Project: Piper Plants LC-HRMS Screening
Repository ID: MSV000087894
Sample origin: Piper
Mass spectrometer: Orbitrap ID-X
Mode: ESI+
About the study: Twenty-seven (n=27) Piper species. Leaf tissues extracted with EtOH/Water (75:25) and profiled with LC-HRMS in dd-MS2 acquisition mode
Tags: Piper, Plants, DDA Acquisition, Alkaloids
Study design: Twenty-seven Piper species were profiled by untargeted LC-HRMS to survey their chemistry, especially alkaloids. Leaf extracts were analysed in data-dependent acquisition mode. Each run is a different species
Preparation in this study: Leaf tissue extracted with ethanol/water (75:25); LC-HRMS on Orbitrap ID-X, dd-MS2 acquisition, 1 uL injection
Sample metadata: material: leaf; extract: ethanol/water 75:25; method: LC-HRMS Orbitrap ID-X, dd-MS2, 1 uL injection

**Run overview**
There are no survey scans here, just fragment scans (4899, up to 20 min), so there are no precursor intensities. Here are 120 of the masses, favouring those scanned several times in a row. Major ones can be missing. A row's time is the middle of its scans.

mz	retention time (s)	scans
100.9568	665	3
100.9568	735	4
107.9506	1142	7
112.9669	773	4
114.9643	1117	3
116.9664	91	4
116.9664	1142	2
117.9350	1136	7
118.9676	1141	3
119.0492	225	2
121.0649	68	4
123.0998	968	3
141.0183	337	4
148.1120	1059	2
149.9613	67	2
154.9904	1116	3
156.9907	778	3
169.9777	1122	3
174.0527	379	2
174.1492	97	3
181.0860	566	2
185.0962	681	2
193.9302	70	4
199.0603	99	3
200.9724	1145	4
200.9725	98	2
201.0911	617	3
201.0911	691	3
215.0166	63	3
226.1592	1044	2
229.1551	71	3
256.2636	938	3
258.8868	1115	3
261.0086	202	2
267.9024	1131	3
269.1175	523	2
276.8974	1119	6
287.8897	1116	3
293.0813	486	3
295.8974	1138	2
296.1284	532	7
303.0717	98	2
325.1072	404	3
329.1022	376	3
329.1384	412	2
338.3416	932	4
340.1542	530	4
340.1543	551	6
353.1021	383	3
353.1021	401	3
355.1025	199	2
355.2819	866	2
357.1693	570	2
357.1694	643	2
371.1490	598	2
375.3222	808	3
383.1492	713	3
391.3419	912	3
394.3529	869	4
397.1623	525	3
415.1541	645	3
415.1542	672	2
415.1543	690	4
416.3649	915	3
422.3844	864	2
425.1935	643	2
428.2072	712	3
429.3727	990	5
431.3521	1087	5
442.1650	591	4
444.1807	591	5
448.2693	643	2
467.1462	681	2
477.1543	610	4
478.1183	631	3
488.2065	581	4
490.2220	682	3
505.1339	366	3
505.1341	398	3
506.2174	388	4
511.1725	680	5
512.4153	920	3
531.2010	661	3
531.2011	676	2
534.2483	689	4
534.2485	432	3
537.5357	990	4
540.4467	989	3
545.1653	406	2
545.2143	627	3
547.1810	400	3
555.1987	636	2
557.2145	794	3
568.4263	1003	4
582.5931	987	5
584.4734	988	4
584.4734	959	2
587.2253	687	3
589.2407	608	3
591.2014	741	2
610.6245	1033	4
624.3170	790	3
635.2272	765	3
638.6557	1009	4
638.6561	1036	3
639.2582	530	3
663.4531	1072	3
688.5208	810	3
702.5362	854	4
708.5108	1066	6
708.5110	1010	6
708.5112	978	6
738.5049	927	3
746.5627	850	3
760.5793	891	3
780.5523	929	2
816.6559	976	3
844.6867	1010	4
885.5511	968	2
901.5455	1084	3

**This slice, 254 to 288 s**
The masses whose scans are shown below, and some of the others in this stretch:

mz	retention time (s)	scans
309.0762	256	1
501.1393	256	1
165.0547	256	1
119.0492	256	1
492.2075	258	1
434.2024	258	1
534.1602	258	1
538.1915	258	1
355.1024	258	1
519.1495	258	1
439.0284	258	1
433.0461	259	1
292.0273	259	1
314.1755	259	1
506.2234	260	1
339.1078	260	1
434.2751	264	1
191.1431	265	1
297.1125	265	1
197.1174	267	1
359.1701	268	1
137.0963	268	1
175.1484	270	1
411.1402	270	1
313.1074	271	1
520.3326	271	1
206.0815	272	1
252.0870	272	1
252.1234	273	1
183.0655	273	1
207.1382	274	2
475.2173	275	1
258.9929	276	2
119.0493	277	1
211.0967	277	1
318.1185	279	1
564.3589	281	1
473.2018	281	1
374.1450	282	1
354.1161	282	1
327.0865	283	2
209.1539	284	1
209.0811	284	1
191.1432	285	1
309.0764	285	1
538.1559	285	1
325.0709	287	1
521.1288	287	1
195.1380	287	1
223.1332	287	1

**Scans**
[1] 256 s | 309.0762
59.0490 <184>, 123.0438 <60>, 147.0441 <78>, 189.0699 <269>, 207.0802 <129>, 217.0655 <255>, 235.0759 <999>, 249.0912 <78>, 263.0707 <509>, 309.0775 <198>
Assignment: Ion formula C18H13O5+; adduct and structure open. Estimated probability 0.99.
Fragment ions:
309.0775 precursor
263.0707 C17H11O3+
235.0759 C16H11O2+
207.0802 C15H11O+
189.0699 C15H9+
147.0441 C9H7O2+
123.0438 C7H7O2+

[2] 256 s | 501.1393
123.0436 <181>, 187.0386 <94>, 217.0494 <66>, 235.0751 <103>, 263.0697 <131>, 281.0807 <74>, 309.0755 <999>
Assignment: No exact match. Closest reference: Cryptochlorogenic acid, O=C(C=Cc1ccc(O)c(O)c1)OC1C(O)CC(O)(C(=O)O)CC1O ([M+H]+ 355.1024), shifted by +146.0368 (+C9H6O2). So [M+H]+ of C25H24O11. Treat the relationship as a lead only.
Fragment ions:
309.0755 C18H13O5+
281.0807 C17H13O4+
263.0697 C17H11O3+
235.0751 C16H11O2+
123.0436 C7H7O2+

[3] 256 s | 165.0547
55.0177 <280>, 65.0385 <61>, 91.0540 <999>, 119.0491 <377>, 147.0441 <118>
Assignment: Ion formula C9H9O3+; adduct and structure open. Estimated probability 1.00.
Fragment ions:
147.0441 C9H7O2+
119.0491 C8H7O+
91.0540 C7H7+
65.0385 C5H5+
55.0177 C3H3O+

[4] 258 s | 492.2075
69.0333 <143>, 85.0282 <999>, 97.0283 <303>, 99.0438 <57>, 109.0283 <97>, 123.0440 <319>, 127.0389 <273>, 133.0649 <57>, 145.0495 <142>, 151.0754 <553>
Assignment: [M+NH4]+ of C21H30O12; probably C=CCc1ccc(OC2OC(COC3OC(CO)C(O)C(O)C3O)C(O)C(O)C2O)c(O)c1 or a near isomer. Estimated probability 0.80.
Fragment ions:
151.0754 C9H11O2+
145.0495 C6H9O4+
133.0649 C9H9O+
127.0389 C6H7O3+
123.0440 C7H7O2+
109.0283 C6H5O2+
99.0438 C5H7O2+
97.0283 C5H5O2+
85.0282 C4H5O2+
69.0333 C4H5O+

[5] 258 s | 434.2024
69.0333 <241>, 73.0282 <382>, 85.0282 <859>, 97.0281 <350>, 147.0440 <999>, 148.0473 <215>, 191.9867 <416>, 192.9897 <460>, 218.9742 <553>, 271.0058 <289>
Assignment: Tentatively OCC1OC(OCCc2ccccc2)C(O)C(OC2OCC(O)C(O)C2O)C1O or a related isomer (C19H28O10, [M+NH4]+). Estimated probability 0.50. Likely class: Organooxygen compounds.
Fragment ions:
147.0440 C9H7O2+
97.0281 C5H5O2+
85.0282 C4H5O2+
73.0282 C3H5O2+
69.0333 C4H5O+

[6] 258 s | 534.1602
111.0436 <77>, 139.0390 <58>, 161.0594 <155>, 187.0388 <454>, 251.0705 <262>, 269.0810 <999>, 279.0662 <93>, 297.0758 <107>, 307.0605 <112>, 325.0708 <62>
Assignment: Ion formula probably C25H28NO12+. Estimated probability 0.63.
Fragment ions:
325.0708 C18H13O6+
307.0605 C18H11O5+
297.0758 C17H13O5+
269.0810 C16H13O4+
251.0705 C16H11O3+
187.0388 C11H7O3+
161.0594 C10H9O2+
139.0390 C7H7O3+
111.0436 C6H7O2+

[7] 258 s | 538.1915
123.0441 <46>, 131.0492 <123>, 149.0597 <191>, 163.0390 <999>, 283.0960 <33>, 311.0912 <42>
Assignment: Ion formula probably C25H32NO12+. Estimated probability 0.64.
Fragment ions:
311.0912 C18H15O5+
163.0390 C9H7O3+
149.0597 C9H9O2+
131.0492 C9H7O+
123.0441 C7H7O2+

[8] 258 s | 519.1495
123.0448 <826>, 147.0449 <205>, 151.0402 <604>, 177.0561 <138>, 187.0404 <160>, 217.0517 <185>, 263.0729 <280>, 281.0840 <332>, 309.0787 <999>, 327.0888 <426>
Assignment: Ion formula C25H27O12+; adduct and structure open. This ion alone may not settle the call.

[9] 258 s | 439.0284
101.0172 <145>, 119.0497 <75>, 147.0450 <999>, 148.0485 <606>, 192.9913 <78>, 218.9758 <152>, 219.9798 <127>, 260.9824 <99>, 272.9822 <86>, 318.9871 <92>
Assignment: Ion formula probably C19H17Cl2N2O4S+. Estimated probability 0.64.
Fragment ions:
272.9822 C10H7Cl2N2O3+
260.9824 C9H7Cl2N2O3+
119.0497 C8H7O+
101.0172 C3H5N2S+

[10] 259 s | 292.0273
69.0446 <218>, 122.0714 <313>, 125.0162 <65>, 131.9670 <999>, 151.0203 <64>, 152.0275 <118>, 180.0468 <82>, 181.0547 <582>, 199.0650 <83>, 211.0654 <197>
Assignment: Putatively Thiamethoxam (C8H10ClN5O3S, [M+H]+): CN1COCN(Cc2cnc(Cl)s2)C1=N[N+](=O)[O-].
Fragment ions:
211.0654 C8H11N4OS+
199.0650 C7H11N4OS+
181.0547 C7H9N4S+
152.0275 C6H6N3S+
131.9670 C4H3ClNS+ (*Cc1cnc(Cl)s1)
125.0162 C5H5N2S+
122.0714 C6H8N3+
69.0446 C3H5N2+

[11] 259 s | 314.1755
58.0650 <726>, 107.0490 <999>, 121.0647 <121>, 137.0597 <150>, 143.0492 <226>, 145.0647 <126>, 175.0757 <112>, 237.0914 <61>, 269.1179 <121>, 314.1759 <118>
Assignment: Lotusine, COc1cc2c(cc1O)CC[N+](C)(C)C2Cc1ccc(O)cc1 or a close isomer (C19H24NO3, [M]+). Estimated probability 0.93.
Fragment ions:
314.1759 precursor
269.1179 C17H17O3+
237.0914 C16H13O2+
175.0757 C11H11O2+
145.0647 C10H9O+
143.0492 C10H7O+
137.0597 C8H9O2+
121.0647 C8H9O+
107.0490 C7H7O+
58.0650 C3H8N+
Ranked candidates:
Lotusine, COc1cc2c(cc1O)CC[N+](C)(C)C2Cc1ccc(O)cc1 as [M]+: 0.27
Magnocurarine, COc1cc2c(cc1O)C(Cc1ccc([O-])cc1)[N+](C)(C)CC2 as [M]+: 0.12
Oblongine, COc1ccc2c(c1O)C(Cc1ccc(O)cc1)[N+](C)(C)CC2 as [M]+: 0.08
something else: 0.53

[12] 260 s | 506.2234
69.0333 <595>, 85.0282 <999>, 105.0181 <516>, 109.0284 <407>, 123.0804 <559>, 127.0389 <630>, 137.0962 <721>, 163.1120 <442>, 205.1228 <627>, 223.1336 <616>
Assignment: Ion C22H36NO12+, likely [M+NH4]+ of C22H32O12; structure open. Estimated probability 0.98.
Fragment ions:
223.1336 C13H19O3+
205.1228 C13H17O2+
163.1120 C11H15O+
137.0962 C9H13O+
127.0389 C6H7O3+
123.0804 C8H11O+
109.0284 C6H5O2+
105.0181 C3H5O4+
85.0282 C4H5O2+
69.0333 C4H5O+

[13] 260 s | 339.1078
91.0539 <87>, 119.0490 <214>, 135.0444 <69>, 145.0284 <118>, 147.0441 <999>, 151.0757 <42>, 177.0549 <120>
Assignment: Ion formula C16H19O8+; adduct and structure open. Estimated probability 1.00.
Fragment ions:
177.0549 C10H9O3+
151.0757 C9H11O2+
147.0441 C9H7O2+
145.0284 C9H5O2+
135.0444 C8H7O2+
119.0490 C8H7O+
91.0539 C7H7+

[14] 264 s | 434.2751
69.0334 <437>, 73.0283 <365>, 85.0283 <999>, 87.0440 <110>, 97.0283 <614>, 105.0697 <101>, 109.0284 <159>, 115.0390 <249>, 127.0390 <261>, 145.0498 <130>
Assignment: Ion C21H40NO8+, likely [M+NH4]+ of C21H36O8; structure open. Estimated probability 0.76.
Fragment ions:
145.0498 C6H9O4+
127.0390 C6H7O3+
115.0390 C5H7O3+
109.0284 C6H5O2+
105.0697 C8H9+
97.0283 C5H5O2+
87.0440 C4H7O2+
85.0283 C4H5O2+
73.0283 C3H5O2+
69.0334 C4H5O+

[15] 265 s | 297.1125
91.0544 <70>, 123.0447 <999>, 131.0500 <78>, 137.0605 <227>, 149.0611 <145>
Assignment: Ion formula probably C18H17O4+. The call may need more than this one scan. Estimated probability 0.63.
Fragment ions:
137.0605 C8H9O2+
131.0500 C9H7O+
123.0447 C7H7O2+
91.0544 C7H7+
Ranked candidates for C18H16O4 [M+H]+:
5,6,6a,7-tetrahydrobenzo[a]anthracene-3,4,9,10-tetrol, Oc1cc2c(cc1O)CC1CCc3c(ccc(O)c3O)C1=C2: 0.13
Oc1ccc(C=CC=CC=Cc2ccc(O)c(O)c2)cc1O: 0.08
something else: 0.79

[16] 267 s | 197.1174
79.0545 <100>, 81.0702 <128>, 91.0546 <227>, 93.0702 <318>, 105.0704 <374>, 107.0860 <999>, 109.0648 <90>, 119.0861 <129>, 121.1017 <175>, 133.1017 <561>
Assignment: Tentatively Loliolide, CC1(C)CC(O)CC2(C)OC(=O)C=C12 or a related isomer (C11H16O3, [M+H]+). Estimated probability 0.64.
Fragment ions:
133.1017 C10H13+
121.1017 C9H13+
119.0861 C9H11+
109.0648 C7H9O+
107.0860 C8H11+
105.0704 C8H9+
93.0702 C7H9+
91.0546 C7H7+
81.0702 C6H9+
79.0545 C6H7+
Ranked candidates for C11H16O3 [M+H]+:
Loliolide, CC1(C)CC(O)CC2(C)OC(=O)C=C12: 0.43
9-ethyl-8-hydroxy-4-oxatricyclo[5.2.1.02,6]decan-3-one, CCC1C(O)C2CC1C1C(=O)OCC21: 0.05
8-ethyl-9-hydroxy-4-oxatricyclo[5.2.1.02,6]decan-3-one, CCC1C(O)C2CC1C1COC(=O)C21: 0.04
8-hydroxy-5,5-dimethyl-4-oxatricyclo[5.2.1.02,6]decan-3-one, CC1(C)OC(=O)C2C3CC(O)C(C3)C21: 0.04
something else: 0.44

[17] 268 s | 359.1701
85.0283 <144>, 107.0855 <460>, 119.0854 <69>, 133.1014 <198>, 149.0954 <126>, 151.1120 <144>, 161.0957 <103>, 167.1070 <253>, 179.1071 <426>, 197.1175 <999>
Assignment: Ion C17H27O8+, likely [M+H]+ of C17H26O8; structure open. Estimated probability 0.98.
Fragment ions:
197.1175 C11H17O3+
179.1071 C11H15O2+
167.1070 C10H15O2+
161.0957 C11H13O+
151.1120 C10H15O+
149.0954 C10H13O+
133.1014 C10H13+
119.0854 C9H11+
107.0855 C8H11+
85.0283 C4H5O2+

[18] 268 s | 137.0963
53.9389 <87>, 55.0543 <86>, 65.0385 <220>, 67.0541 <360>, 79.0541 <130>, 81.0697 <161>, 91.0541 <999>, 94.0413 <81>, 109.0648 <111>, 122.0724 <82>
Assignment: Ion formula C9H13O+; adduct and structure open. Estimated probability 1.00.
Fragment ions:
109.0648 C7H9O+
91.0541 C7H7+
81.0697 C6H9+
79.0541 C6H7+
67.0541 C5H7+
65.0385 C5H5+
55.0543 C4H7+

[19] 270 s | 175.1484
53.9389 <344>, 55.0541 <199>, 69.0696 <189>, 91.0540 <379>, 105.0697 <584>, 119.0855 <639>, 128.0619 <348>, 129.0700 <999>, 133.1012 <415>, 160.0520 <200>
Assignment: Ion formula probably C13H19+. Estimated probability 0.84.
Fragment ions:
133.1012 C10H13+
119.0855 C9H11+
105.0697 C8H9+
91.0540 C7H7+
69.0696 C5H9+
55.0541 C4H7+

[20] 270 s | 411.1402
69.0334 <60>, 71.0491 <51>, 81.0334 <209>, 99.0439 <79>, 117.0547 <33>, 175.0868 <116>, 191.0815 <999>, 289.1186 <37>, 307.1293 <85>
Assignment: Ion C18H23N2O9+, likely [M+H]+ of C18H22N2O9; structure open. Estimated probability 0.96. Likely class: Diazanaphthalenes.
Fragment ions:
307.1293 C15H19N2O5+
191.0815 C10H11N2O2+
175.0868 C10H11N2O+
99.0439 C5H7O2+
81.0334 C5H5O+
71.0491 C4H7O+
69.0334 C4H5O+
Ranked candidates for C18H22N2O9 [M+H]+:
Cc1cc2[nH]c(=O)c(=O)n(CC(O)C(O)C(O)COC(=O)CC(=O)O)c2cc1C (in silico): 0.19
something else: 0.81

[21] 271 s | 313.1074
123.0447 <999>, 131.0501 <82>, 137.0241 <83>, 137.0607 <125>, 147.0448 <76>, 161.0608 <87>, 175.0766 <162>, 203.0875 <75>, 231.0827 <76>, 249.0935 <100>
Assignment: Ion formula probably C18H17O5+. The call may need more than this one scan. Estimated probability 0.56.
Fragment ions:
147.0448 C9H7O2+
137.0241 C7H5O3+
123.0447 C7H7O2+

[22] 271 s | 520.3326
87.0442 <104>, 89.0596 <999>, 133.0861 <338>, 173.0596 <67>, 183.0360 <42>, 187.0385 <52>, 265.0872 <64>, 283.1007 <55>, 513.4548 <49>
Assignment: [M+NH4]+ of C22H46O12: undecaethylene glycol, OCCOCCOCCOCCOCCOCCOCCOCCOCCOCCOCCO. Estimated probability 0.92. Likely class: Organooxygen compounds.
Fragment ions:
187.0385 C11H7O3+
173.0596 C11H9O2+
133.0861 C6H13O3+ (*CCOCCOCCO)
89.0596 C4H9O2+ (*CCOCCO)
87.0442 C4H7O2+
Ranked candidates for C22H46O12 [M+NH4]+:
undecaethylene glycol, OCCOCCOCCOCCOCCOCCOCCOCCOCCOCCOCCO: 0.92
something else: 0.08

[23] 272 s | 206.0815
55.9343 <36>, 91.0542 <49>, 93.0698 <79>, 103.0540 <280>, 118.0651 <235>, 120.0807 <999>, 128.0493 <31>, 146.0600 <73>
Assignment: Ion formula C11H12NO3+; adduct and structure open. Estimated probability 1.00.
Fragment ions:
146.0600 C9H8NO+
120.0807 C8H10N+
118.0651 C8H8N+
103.0540 C8H7+
93.0698 C7H9+
91.0542 C7H7+
Ranked candidates for C11H11NO3 [M+H]+:
3-(2,3-dihydroindol-1-yl)-3-oxopropanoic acid, O=C(O)CC(=O)N1CCc2ccccc21: 0.12
O=C(O)CC(=O)NC=Cc1ccccc1 (in silico): 0.03
something else: 0.85

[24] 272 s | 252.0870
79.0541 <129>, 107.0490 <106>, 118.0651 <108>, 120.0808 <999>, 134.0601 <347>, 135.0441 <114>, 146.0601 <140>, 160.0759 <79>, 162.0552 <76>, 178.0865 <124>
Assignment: Ion C12H14NO5+, likely [M+H]+ of C12H13NO5; structure open. Estimated probability 0.74.
Fragment ions:
178.0865 C10H12NO2+
162.0552 C9H8NO2+
160.0759 C10H10NO+
146.0601 C9H8NO+
135.0441 C8H7O2+
134.0601 C8H8NO+
120.0808 C8H10N+
118.0651 C8H8N+
107.0490 C7H7O+
79.0541 C6H7+

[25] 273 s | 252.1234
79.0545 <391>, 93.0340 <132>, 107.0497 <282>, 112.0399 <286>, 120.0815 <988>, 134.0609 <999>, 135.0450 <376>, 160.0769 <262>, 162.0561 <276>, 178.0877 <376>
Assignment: Ion formula C13H18NO4+; adduct and structure open. This ion alone may not settle the call.

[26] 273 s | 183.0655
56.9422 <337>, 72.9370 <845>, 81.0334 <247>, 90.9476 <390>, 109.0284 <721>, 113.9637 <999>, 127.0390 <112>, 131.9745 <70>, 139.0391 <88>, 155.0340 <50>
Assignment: Ion C9H11O4+, likely [M+H]+ of C9H10O4; structure open. Some main peaks are unassigned, so the spectrum may be mixed.

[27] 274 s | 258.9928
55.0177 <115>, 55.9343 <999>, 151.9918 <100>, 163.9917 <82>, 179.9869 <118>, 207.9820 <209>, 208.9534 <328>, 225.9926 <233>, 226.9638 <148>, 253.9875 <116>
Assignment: Likely inorganic or metal-containing ion. Estimated probability 0.80.

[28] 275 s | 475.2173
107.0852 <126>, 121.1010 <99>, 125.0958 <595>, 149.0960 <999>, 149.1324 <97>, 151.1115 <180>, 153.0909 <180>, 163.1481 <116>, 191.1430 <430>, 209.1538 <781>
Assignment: Ion formula C22H35O11+; adduct and structure open. Estimated probability 1.00.
Fragment ions:
209.1538 C13H21O2+
191.1430 C13H19O+
163.1481 C12H19+
153.0909 C9H13O2+
151.1115 C10H15O+
149.1324 C11H17+
149.0960 C10H13O+
125.0958 C8H13O+
121.1010 C9H13+
107.0852 C8H11+

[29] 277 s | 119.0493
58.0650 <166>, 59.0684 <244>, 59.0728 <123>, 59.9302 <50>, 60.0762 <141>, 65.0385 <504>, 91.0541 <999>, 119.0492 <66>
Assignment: Ion formula C8H7O+; adduct and structure open. Estimated probability 0.99.
Fragment ions:
119.0492 precursor
91.0541 C7H7+
65.0385 C5H5+

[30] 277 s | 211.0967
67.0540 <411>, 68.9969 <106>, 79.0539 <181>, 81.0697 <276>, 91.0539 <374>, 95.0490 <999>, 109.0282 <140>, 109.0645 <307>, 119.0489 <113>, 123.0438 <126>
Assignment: Ion formula C11H15O4+; adduct and structure open. Estimated probability 1.00.
Fragment ions:
123.0438 C7H7O2+
119.0489 C8H7O+
109.0645 C7H9O+
109.0282 C6H5O2+
95.0490 C6H7O+
91.0539 C7H7+
81.0697 C6H9+
79.0539 C6H7+
68.9969 C3HO2+
67.0540 C5H7+

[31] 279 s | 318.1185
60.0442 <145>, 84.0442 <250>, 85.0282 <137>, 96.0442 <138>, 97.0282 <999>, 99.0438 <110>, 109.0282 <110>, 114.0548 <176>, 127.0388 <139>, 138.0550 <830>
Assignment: Ion formula C13H20NO8+; adduct and structure open. Estimated probability 0.99.
Fragment ions:
138.0550 C7H8NO2+
127.0388 C6H7O3+
114.0548 C5H8NO2+
109.0282 C6H5O2+
99.0438 C5H7O2+
97.0282 C5H5O2+
96.0442 C5H6NO+
85.0282 C4H5O2+
84.0442 C4H6NO+
60.0442 C2H6NO+

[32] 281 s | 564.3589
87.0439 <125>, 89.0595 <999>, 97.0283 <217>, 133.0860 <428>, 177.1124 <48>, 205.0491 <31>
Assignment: [M+NH4]+ of C24H50O13: dodecaethylene glycol, OCCOCCOCCOCCOCCOCCOCCOCCOCCOCCOCCOCCO. Estimated probability 0.95.
Fragment ions:
177.1124 C8H17O4+ (*CCOCCOCCOCCO)
133.0860 C6H13O3+ (*CCOCCOCCO)
97.0283 C5H5O2+
89.0595 C4H9O2+ (*CCOCCO)
87.0439 C4H7O2+
Ranked candidates for C24H50O13 [M+NH4]+:
dodecaethylene glycol, OCCOCCOCCOCCOCCOCCOCCOCCOCCOCCOCCOCCO: 0.95
something else: 0.05

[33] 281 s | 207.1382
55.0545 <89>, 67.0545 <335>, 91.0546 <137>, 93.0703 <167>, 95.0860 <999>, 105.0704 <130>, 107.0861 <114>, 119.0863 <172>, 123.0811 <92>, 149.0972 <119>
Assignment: Ion C13H19O2+, likely [M+H-H2O]+ of C13H20O3; structure open. This scan alone may not settle the call. Estimated probability 0.76.
Fragment ions:
123.0811 C8H11O+
119.0863 C9H11+
107.0861 C8H11+
105.0704 C8H9+
95.0860 C7H11+
93.0703 C7H9+
91.0546 C7H7+
67.0545 C5H7+
55.0545 C4H7+

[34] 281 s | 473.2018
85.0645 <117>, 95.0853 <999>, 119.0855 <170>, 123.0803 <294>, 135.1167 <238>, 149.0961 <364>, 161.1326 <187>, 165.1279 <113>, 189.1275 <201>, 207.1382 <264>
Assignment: Ion formula C22H33O11+; adduct and structure open. Estimated probability 0.99.
Fragment ions:
207.1382 C13H19O2+
189.1275 C13H17O+
165.1279 C11H17O+
161.1326 C12H17+
149.0961 C10H13O+
135.1167 C10H15+
123.0803 C8H11O+
119.0855 C9H11+
95.0853 C7H11+
85.0645 C5H9O+

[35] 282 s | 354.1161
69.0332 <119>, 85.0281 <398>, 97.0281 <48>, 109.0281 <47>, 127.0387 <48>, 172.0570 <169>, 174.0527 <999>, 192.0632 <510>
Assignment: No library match. Tentative formulas, best first: C14H21NNaO8+ 0.77. Top candidate: [M+Na]+ of C14H21NO8. If C14H21NNaO8+: fragments: 192.0632 C8H11NNaO3+, 174.0527 C8H9NNaO2+, 172.0570 C5H11NNaO4+, 127.0387 C6H7O3+, 109.0281 C6H5O2+, 97.0281 C5H5O2+, 85.0281 C4H5O2+, 69.0332 C4H5O+. Neutral losses: C6H10O5 to 192.0632, C6H12O6 to 174.0527.

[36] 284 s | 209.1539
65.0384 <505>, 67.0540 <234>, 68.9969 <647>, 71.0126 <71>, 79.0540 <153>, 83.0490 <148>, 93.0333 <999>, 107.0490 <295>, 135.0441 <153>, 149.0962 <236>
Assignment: Ion C13H21O2+, likely [M+H]+ of C13H20O2; structure open. Estimated probability 0.82.
Fragment ions:
149.0962 C10H13O+
107.0490 C7H7O+
93.0333 C6H5O+
83.0490 C5H7O+
79.0540 C6H7+
71.0126 C3H3O2+
68.9969 C3HO2+
67.0540 C5H7+
65.0384 C5H5+

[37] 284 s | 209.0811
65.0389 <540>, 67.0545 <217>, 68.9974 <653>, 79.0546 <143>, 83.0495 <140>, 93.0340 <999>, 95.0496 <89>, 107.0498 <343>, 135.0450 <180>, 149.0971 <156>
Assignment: Ion C11H13O4+, likely [M+H]+ of C11H12O4; structure open. Estimated probability 0.78.
Fragment ions:
107.0498 C7H7O+
95.0496 C6H7O+
93.0340 C6H5O+
83.0495 C5H7O+
79.0546 C6H7+
68.9974 C3HO2+
67.0545 C5H7+
65.0389 C5H5+

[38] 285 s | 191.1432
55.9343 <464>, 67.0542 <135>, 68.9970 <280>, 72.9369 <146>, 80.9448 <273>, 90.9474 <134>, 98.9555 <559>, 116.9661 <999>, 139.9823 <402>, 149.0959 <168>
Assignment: Ion formula C13H19O+; adduct and structure open. This scan alone may not settle the call. Some main peaks are unassigned, so the spectrum may be mixed.

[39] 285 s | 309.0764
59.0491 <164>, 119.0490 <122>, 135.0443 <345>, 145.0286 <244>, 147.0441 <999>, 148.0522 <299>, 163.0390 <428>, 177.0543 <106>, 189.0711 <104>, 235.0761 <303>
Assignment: Ion formula C18H13O5+; adduct and structure open. Estimated probability 1.00.
Fragment ions:
177.0543 C10H9O3+
163.0390 C9H7O3+
148.0522 C9H8O2+•
147.0441 C9H7O2+
145.0286 C9H5O2+
135.0443 C8H7O2+
119.0490 C8H7O+

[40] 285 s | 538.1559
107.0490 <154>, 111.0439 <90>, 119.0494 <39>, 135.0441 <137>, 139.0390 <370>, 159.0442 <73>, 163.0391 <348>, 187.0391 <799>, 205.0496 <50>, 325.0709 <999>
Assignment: Ion formula probably C24H28NO13+. Estimated probability 0.73.
Fragment ions:
325.0709 C18H13O6+
205.0496 C11H9O4+
187.0391 C11H7O3+
163.0391 C9H7O3+
159.0442 C10H7O2+
139.0390 C7H7O3+
135.0441 C8H7O2+
111.0439 C6H7O2+
107.0490 C7H7O+

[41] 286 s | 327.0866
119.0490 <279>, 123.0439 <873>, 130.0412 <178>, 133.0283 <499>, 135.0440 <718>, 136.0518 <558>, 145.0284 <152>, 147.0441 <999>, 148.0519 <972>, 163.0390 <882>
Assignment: Ion C18H15O6+, likely [M+H]+ of C18H14O6; structure open. Estimated probability 0.94.
Fragment ions:
163.0390 C9H7O3+
148.0519 C9H8O2+•
147.0441 C9H7O2+
145.0284 C9H5O2+
136.0518 C8H8O2+•
135.0440 C8H7O2+
133.0283 C8H5O2+
130.0412 C9H6O+•
123.0439 C7H7O2+
119.0490 C8H7O+

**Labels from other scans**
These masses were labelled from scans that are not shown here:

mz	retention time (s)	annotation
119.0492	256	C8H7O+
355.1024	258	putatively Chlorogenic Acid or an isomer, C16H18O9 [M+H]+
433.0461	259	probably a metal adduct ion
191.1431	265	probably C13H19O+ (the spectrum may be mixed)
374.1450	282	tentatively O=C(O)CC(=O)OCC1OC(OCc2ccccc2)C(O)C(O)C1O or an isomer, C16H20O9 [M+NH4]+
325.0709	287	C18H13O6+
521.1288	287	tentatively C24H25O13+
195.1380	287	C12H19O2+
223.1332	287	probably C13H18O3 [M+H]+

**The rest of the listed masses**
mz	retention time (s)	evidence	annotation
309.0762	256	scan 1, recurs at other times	C18H13O5+ (perhaps background, or a peak's tail)
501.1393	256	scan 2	probably C25H24O11 [M+H]+
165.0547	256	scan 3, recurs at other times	C9H9O3+ (perhaps background, or a peak's tail)
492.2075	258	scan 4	likely C=CCc1ccc(OC2OC(COC3OC(CO)C(O)C(O)C3O)C(O)C(O)C2O)c(O)c1 or an isomer, C21H30O12 [M+NH4]+
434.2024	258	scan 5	tentatively OCC1OC(OCCc2ccccc2)C(O)C(OC2OCC(O)C(O)C2O)C1O or an isomer, C19H28O10 [M+NH4]+
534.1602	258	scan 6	tentatively C25H28NO12+
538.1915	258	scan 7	tentatively C25H32NO12+
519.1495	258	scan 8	probably C25H27O12+
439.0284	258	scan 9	tentatively C19H17Cl2N2O4S+
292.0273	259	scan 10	putatively Thiamethoxam, C8H10ClN5O3S [M+H]+
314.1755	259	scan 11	Lotusine or an isomer, C19H24NO3 [M]+
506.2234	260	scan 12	probably C22H32O12 [M+NH4]+
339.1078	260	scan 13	C16H19O8+
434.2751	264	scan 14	probably C21H36O8 [M+NH4]+
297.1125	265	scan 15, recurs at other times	tentatively C18H17O4+ (perhaps background, or a peak's tail)
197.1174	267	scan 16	tentatively Loliolide or an isomer, C11H16O3 [M+H]+
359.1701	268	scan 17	probably C17H26O8 [M+H]+
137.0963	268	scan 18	C9H13O+
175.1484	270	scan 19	tentatively C13H19+
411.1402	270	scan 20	probably C18H22N2O9 [M+H]+
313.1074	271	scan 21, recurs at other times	tentatively C18H17O5+ (perhaps background, or a peak's tail)
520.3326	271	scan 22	undecaethylene glycol, C22H46O12 [M+NH4]+, usually a lab contaminant
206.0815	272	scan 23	C11H12NO3+
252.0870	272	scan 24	probably C12H13NO5 [M+H]+
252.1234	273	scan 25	probably C13H18NO4+
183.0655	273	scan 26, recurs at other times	probably C9H10O4 [M+H]+ (the spectrum may be mixed) (perhaps background, or a peak's tail)
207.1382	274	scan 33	probably C13H20O3 [M+H-H2O]+
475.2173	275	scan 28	C22H35O11+
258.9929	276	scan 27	probably an inorganic or metal-containing ion
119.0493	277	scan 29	C8H7O+
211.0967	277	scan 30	C11H15O4+
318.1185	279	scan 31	C13H20NO8+
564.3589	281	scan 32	dodecaethylene glycol, C24H50O13 [M+NH4]+, usually a lab contaminant
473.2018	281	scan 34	C22H33O11+
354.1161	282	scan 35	unknown
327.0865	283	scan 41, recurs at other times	probably C18H14O6 [M+H]+ (perhaps background, or a peak's tail)
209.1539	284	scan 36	probably C13H20O2 [M+H]+
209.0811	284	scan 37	probably C11H12O4 [M+H]+
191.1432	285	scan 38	probably C13H19O+ (the spectrum may be mixed)
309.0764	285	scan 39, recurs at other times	C18H13O5+ (perhaps background, or a peak's tail)
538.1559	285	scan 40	tentatively C24H28NO13+